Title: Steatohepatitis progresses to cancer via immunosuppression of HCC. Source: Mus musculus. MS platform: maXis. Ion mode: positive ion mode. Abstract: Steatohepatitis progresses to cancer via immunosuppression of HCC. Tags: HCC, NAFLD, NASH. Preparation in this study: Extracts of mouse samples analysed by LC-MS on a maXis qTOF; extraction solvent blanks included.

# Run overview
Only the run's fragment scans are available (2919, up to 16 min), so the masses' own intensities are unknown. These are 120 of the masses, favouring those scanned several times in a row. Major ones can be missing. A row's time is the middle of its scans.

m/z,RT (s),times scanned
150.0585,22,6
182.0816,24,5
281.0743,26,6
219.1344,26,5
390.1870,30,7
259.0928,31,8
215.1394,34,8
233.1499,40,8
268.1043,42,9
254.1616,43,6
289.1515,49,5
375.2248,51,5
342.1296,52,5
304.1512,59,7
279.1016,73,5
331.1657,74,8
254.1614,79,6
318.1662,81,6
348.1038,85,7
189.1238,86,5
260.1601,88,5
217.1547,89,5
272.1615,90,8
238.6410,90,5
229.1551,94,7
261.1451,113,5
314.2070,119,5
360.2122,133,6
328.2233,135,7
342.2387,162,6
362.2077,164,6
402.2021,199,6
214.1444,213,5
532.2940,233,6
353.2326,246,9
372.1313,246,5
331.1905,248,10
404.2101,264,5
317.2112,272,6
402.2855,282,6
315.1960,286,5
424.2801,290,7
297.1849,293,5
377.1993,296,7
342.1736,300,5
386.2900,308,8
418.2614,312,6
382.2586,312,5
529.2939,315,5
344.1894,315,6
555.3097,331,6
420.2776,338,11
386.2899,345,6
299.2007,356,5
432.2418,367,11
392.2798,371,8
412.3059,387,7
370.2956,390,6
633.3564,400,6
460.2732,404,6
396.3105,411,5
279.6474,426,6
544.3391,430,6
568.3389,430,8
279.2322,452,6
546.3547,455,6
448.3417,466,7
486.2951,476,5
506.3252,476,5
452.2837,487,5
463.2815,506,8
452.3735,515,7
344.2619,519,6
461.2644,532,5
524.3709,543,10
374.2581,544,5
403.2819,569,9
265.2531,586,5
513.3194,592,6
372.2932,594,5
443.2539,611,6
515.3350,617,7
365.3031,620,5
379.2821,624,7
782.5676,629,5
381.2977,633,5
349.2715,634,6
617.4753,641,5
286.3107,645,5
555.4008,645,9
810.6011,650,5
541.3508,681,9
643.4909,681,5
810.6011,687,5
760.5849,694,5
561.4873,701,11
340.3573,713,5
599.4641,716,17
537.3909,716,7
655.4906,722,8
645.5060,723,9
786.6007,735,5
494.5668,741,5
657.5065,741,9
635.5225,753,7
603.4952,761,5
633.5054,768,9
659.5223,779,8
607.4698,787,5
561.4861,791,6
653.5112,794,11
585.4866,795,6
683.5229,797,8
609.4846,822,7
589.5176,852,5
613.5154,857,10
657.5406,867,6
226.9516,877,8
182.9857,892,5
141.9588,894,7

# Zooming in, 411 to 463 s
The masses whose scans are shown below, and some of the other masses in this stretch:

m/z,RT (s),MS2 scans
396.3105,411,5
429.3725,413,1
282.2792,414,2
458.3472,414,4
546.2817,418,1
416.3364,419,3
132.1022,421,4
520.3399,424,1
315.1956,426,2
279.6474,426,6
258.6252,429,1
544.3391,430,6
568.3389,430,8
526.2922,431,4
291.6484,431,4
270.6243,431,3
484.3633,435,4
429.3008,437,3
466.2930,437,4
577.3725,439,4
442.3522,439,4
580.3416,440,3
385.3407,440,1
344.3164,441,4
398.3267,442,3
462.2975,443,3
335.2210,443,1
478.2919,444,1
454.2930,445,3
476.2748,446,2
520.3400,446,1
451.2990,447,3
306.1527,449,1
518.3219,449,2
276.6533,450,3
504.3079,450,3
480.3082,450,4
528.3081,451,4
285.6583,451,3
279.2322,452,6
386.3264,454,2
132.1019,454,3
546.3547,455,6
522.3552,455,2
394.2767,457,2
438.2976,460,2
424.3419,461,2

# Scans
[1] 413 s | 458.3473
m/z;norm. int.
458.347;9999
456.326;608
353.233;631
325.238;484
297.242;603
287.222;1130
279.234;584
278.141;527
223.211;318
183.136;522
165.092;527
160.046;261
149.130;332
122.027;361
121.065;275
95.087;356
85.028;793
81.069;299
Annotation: Ion formula probably C25H48NO6+. A better scan would help confirm this.

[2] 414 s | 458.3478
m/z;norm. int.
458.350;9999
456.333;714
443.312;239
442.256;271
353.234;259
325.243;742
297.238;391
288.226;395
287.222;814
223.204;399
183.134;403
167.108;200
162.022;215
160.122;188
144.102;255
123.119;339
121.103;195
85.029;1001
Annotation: Level 3: CAR 18:1;O2 | C25H47NO6 | [M+H]+.
Fragment ions:
85.029 C4H5O2+
144.102 C7H14NO2+
287.222 C16H31O4+
458.350 precursor

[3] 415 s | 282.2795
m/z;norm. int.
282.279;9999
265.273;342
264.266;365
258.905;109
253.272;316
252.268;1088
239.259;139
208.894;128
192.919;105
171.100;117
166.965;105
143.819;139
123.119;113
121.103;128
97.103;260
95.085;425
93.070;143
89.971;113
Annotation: Ion formula C18H36NO+; adduct and structure open.

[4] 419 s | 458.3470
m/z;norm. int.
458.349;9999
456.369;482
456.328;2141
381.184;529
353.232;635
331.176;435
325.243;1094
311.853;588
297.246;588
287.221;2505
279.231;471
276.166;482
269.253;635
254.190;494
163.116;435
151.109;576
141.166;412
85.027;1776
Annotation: Ion formula probably C25H48NO6+.

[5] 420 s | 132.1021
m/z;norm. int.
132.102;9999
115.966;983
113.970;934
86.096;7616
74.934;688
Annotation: C6H14NO2+; most likely C6H13NO2 as [M+H]+. No structure assigned. Confidence 0.97.
Fragment ions:
86.096 C5H12N+
132.102 precursor

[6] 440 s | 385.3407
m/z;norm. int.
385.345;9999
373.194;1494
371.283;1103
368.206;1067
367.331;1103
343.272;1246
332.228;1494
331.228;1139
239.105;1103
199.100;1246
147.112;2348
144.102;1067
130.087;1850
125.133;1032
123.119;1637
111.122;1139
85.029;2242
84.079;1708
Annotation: Ion formula C22H45N2O3+; adduct and structure open. A better scan would help confirm this.

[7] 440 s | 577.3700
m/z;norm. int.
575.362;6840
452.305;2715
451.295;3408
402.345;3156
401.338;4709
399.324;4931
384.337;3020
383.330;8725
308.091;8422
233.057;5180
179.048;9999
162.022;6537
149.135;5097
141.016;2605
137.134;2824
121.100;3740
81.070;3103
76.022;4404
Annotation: Ion formula probably C33H53O8+. A better scan would help confirm this.

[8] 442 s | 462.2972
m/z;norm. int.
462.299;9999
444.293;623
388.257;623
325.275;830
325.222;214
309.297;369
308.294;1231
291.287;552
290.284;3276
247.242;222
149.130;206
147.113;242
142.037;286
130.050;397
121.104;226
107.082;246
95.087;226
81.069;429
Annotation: Ion formula probably C23H45NO6P+. Confidence 0.58. Class: Glycerophospholipids.
Fragment ions:
81.069 C6H9+
130.050 C5H8NO3+
247.242 C18H31+
290.284 C20H36N+
308.294 C20H38NO+
325.275 C20H37O3+
462.299 precursor

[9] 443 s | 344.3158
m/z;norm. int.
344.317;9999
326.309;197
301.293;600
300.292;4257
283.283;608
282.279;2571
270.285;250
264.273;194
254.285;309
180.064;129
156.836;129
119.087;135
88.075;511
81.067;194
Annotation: Ion formula C20H42NO3+; adduct and structure open. A better scan would help confirm this.

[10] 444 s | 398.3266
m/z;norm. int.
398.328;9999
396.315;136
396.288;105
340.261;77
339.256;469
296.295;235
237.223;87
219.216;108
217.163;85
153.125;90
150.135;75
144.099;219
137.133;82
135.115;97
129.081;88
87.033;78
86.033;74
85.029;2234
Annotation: Ion formula C23H44NO4+; adduct and structure open. Confidence 0.98. Class: Fatty Acyls. A better scan would help confirm this.
Fragment ions:
85.029 C4H5O2+
296.295 C19H38NO+
398.328 precursor

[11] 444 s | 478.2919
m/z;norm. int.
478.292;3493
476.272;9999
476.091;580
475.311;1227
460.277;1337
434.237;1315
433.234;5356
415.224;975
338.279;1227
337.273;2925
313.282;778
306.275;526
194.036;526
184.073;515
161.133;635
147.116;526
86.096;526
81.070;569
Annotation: Ion formula probably C23H45NO7P+.

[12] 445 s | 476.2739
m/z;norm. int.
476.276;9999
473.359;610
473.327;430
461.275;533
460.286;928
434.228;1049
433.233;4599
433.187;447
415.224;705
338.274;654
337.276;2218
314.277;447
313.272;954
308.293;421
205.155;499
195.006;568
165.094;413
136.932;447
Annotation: A weak lead: LPE 16:0, C21H44NO7P, [M+Na]+. Confidence 0.52.
Fragment ions:
313.272 C19H37O3+
415.224 C19H37NaO6P+
433.233 C19H39NaO7P+
434.228 C18H38NNaO7P+
476.276 precursor

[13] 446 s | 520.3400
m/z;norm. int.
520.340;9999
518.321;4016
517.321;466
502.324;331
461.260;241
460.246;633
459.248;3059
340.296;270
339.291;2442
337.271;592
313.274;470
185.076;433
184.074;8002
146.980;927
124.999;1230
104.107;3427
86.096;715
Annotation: C26H51NO7P+; most likely C26H50NO7P as [M+H]+. No structure assigned. Confidence 0.79. Class: Glycerophospholipids.
Fragment ions:
86.096 C5H12N+
104.107 C5H14NO+
124.999 C2H6O4P+
184.074 C5H15NO4P+
313.274 C19H37O3+
337.271 C21H37O3+
339.291 C21H39O3+
520.340 precursor

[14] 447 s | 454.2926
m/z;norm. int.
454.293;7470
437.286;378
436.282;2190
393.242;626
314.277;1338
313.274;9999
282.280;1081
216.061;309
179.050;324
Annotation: Elutes with scan 12, and together they fit one molecule, C21H44NO7P, as [M+Na]+ there and [M+H]+ here. lysophosphatidylethanolamine; LPE 16:0; C21H44NO7P; [M+H]+.
Fragment ions:
282.280 C18H36NO+
313.274 C19H37O3+
393.242 C19H38O6P+
436.282 C21H43NO6P+
454.293 precursor

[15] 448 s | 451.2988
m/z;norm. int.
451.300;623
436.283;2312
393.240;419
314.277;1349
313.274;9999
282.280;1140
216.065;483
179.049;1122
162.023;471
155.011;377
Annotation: Ion formula probably C25H43N2O3S+. A better scan would help confirm this. Confidence 0.81.
Ranked candidates for C25H42N2O3S [M+H]+:
S-[(2E,6E,10E)-geranylgeranyl]-cysteinylglycine, CC(C)=CCCC(C)=CCCC(C)=CCCC(C)=CCSCC(N)C(=O)NCC(=O)O (0.27)
something else (0.73)
Fragment ions:
162.023 C5H8NO3S+
216.065 C12H10NO3+
282.280 C18H36NO+
313.274 C19H37O3+
451.300 precursor

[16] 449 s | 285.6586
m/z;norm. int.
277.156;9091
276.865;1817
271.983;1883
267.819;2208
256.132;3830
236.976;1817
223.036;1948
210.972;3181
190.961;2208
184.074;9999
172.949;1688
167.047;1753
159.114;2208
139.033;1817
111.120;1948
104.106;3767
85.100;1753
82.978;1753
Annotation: By mass alone: 85.100 C6H13+. No formula scored well. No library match.

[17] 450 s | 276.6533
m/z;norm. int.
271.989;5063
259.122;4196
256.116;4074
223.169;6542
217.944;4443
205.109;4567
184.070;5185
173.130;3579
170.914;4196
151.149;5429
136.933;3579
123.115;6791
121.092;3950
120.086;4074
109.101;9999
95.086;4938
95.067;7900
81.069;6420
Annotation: No formula scored well. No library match.

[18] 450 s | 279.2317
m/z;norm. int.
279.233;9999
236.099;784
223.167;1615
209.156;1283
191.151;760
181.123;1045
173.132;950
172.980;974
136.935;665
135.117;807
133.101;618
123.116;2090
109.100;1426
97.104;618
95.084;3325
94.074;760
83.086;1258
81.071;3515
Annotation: Ion formula C18H31O2+; adduct and structure open.

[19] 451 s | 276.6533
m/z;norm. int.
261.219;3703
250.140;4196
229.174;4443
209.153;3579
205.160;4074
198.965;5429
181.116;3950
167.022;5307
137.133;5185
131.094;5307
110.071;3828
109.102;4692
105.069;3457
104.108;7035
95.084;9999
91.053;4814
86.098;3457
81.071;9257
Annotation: No formula scored well. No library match.

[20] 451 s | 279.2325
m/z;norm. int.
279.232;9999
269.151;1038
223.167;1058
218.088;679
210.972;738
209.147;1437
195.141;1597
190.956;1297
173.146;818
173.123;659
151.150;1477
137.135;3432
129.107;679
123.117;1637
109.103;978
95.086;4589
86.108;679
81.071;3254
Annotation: By mass alone: 123.117 C9H15+, 95.086 C7H11+, 81.071 C6H9+. No formula scored well. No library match.

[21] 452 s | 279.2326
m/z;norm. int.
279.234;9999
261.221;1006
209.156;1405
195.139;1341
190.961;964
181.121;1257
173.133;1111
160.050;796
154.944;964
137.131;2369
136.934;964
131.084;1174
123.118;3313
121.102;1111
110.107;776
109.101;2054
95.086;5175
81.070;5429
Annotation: Ion formula C18H31O2+; adduct and structure open.

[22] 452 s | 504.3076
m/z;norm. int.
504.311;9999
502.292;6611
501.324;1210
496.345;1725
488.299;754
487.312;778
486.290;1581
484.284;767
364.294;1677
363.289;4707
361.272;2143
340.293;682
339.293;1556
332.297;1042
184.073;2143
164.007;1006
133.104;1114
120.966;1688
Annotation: Ion formula probably C25H47NO7P+.

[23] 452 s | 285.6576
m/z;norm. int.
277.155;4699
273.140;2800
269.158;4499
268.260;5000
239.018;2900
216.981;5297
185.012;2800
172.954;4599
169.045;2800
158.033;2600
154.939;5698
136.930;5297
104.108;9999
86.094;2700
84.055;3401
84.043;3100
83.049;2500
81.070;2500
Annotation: By mass alone: 81.070 C6H9+. No formula scored well. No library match.

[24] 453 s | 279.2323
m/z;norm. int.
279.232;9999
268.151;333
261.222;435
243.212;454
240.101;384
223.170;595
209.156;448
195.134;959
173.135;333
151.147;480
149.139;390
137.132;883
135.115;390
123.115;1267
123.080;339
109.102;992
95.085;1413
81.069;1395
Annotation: Ion formula C18H31O2+; adduct and structure open.

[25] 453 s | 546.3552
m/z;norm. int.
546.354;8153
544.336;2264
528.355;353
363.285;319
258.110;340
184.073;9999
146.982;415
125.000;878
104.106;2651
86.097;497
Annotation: Likely the lipid LPC 20:3 (C28H52NO7P, [M+H]+). Confidence 0.72.
Fragment ions:
86.097 C5H12N+
104.106 C5H14NO+
125.000 C2H6O4P+
184.073 C5H15NO4P+
546.354 precursor

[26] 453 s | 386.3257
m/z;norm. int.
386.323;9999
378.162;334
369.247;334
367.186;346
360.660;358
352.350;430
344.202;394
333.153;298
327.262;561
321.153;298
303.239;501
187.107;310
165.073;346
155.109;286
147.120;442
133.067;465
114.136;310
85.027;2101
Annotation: No formula scored well. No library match.

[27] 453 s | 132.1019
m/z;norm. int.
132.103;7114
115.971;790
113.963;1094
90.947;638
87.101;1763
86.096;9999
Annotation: [M+H]+ of C6H13NO2; a weak lead is Leucine, CC(C)CC(N)C(=O)O or something close to it. Confidence 0.61. Class: Carboxylic acids and derivatives.
Fragment ions:
86.096 C5H12N+
132.103 precursor

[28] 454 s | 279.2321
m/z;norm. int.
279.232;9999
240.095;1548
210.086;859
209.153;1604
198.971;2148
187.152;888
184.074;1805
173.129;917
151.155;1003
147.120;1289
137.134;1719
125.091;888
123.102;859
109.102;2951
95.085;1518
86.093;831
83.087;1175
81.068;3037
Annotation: By mass alone: 109.102 C8H13+, 95.085 C7H11+. No formula scored well. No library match.

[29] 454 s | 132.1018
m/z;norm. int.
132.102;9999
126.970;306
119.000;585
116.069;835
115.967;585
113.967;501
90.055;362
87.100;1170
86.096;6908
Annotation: [M+H]+ of C6H13NO2; a weak lead is Leucine, CC(C)CC(N)C(=O)O or something close to it. Confidence 0.57. Class: Carboxylic acids and derivatives. A better scan would help confirm this.
Fragment ions:
86.096 C5H12N+
90.055 C3H8NO2+
132.102 precursor

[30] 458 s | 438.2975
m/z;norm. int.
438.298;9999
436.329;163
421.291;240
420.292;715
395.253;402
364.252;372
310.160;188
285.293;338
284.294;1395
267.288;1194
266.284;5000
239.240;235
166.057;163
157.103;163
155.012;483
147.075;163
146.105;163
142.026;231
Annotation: A weak lead: LPE O-16:1, C21H44NO6P, [M+H]+. A better scan would help confirm this. Confidence 0.54.
Fragment ions:
142.026 C2H9NO4P+
266.284 C18H36N+
284.294 C18H38NO+
438.298 precursor

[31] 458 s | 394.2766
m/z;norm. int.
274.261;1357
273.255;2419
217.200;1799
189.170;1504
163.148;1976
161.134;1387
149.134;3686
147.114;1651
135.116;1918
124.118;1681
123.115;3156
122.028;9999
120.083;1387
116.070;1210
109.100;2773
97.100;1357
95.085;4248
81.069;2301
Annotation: C23H40NO2S+; most likely C23H39NO2S as [M+H]+. No structure assigned. A better scan would help confirm this. Confidence 0.92.
Ranked candidates for C23H39NO2S [M+H]+:
S-geranylgeranyl-cysteine, CC(C)=CCCC(C)=CCCC(C)=CCCC(C)=CCSCC(N)C(=O)O (0.09)
CC(C)=CCCC(C)=CCCC(C)=CCCC(C)=CCNC(CS)C(=O)O (0.05)
something else (0.86)
Fragment ions:
81.069 C6H9+
95.085 C7H11+
97.100 C7H13+
109.100 C8H13+
116.070 C5H10NO2+
122.028 C3H8NO2S+
135.116 C10H15+
163.148 C12H19+

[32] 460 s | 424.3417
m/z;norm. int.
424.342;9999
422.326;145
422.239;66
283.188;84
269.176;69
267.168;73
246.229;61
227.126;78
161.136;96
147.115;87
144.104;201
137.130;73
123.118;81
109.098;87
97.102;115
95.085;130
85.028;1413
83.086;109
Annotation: Ion formula C25H46NO4+; adduct and structure open. A better scan would help confirm this. Confidence 0.96.
Fragment ions:
83.086 C6H11+
85.028 C4H5O2+
95.085 C7H11+
269.176 C15H25O4+
424.342 precursor

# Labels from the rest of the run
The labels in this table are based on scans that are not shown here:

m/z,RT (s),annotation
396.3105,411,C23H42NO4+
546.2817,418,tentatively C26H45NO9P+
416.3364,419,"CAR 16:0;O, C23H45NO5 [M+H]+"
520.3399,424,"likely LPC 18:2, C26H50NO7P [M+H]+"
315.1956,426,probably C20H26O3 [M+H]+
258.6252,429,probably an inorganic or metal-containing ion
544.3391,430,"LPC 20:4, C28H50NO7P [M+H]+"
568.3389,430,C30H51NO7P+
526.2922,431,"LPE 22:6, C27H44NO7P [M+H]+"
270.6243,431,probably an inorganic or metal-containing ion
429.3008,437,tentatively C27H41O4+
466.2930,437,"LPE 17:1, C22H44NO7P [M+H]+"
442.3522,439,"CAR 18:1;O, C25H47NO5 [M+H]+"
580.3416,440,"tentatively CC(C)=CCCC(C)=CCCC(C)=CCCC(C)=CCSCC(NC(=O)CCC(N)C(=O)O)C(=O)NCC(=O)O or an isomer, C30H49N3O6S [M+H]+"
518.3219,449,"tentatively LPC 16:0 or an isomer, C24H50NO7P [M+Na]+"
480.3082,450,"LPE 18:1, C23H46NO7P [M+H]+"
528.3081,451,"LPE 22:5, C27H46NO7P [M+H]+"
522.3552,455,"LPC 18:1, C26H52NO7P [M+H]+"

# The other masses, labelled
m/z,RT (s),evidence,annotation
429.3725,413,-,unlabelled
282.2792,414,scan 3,probably C18H36NO+
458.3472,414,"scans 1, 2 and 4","CAR 18:1;O2, C25H47NO6 [M+H]+"
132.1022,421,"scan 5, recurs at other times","probably C6H13NO2 [M+H]+ (perhaps background, or a peak's tail)"
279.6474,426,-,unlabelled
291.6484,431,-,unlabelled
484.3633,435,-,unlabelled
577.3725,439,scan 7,tentatively C33H53O8+
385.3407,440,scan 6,probably C22H45N2O3+
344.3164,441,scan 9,probably C20H42NO3+
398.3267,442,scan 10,probably C23H44NO4+
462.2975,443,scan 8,tentatively C23H45NO6P+
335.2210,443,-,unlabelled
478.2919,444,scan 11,tentatively C23H45NO7P+
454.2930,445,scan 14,"LPE 16:0, C21H44NO7P [M+H]+"
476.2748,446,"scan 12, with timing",probably [M+Na]+ of the molecule that gives 454.2930 (LPE 16:0)
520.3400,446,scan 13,probably C26H50NO7P [M+H]+
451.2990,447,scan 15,tentatively C25H43N2O3S+
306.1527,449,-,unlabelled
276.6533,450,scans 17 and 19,unlabelled
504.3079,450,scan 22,tentatively C25H47NO7P+
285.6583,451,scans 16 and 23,unlabelled
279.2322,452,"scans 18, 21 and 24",probably C18H31O2+
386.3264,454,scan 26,unlabelled
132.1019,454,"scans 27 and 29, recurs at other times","tentatively Leucine or an isomer, C6H13NO2 [M+H]+ (perhaps background, or a peak's tail)"
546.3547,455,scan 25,"likely LPC 20:3, C28H52NO7P [M+H]+"
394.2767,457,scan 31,probably C23H39NO2S [M+H]+
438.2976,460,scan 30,"tentatively LPE O-16:1, C21H44NO6P [M+H]+"
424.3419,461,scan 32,probably C25H46NO4+

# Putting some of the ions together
- At 445 s, 2 masses probably come from one molecule, LPE 16:0 (C21H44NO7P): 454.2930 [M+H]+ and 476.2748 [M+Na]+.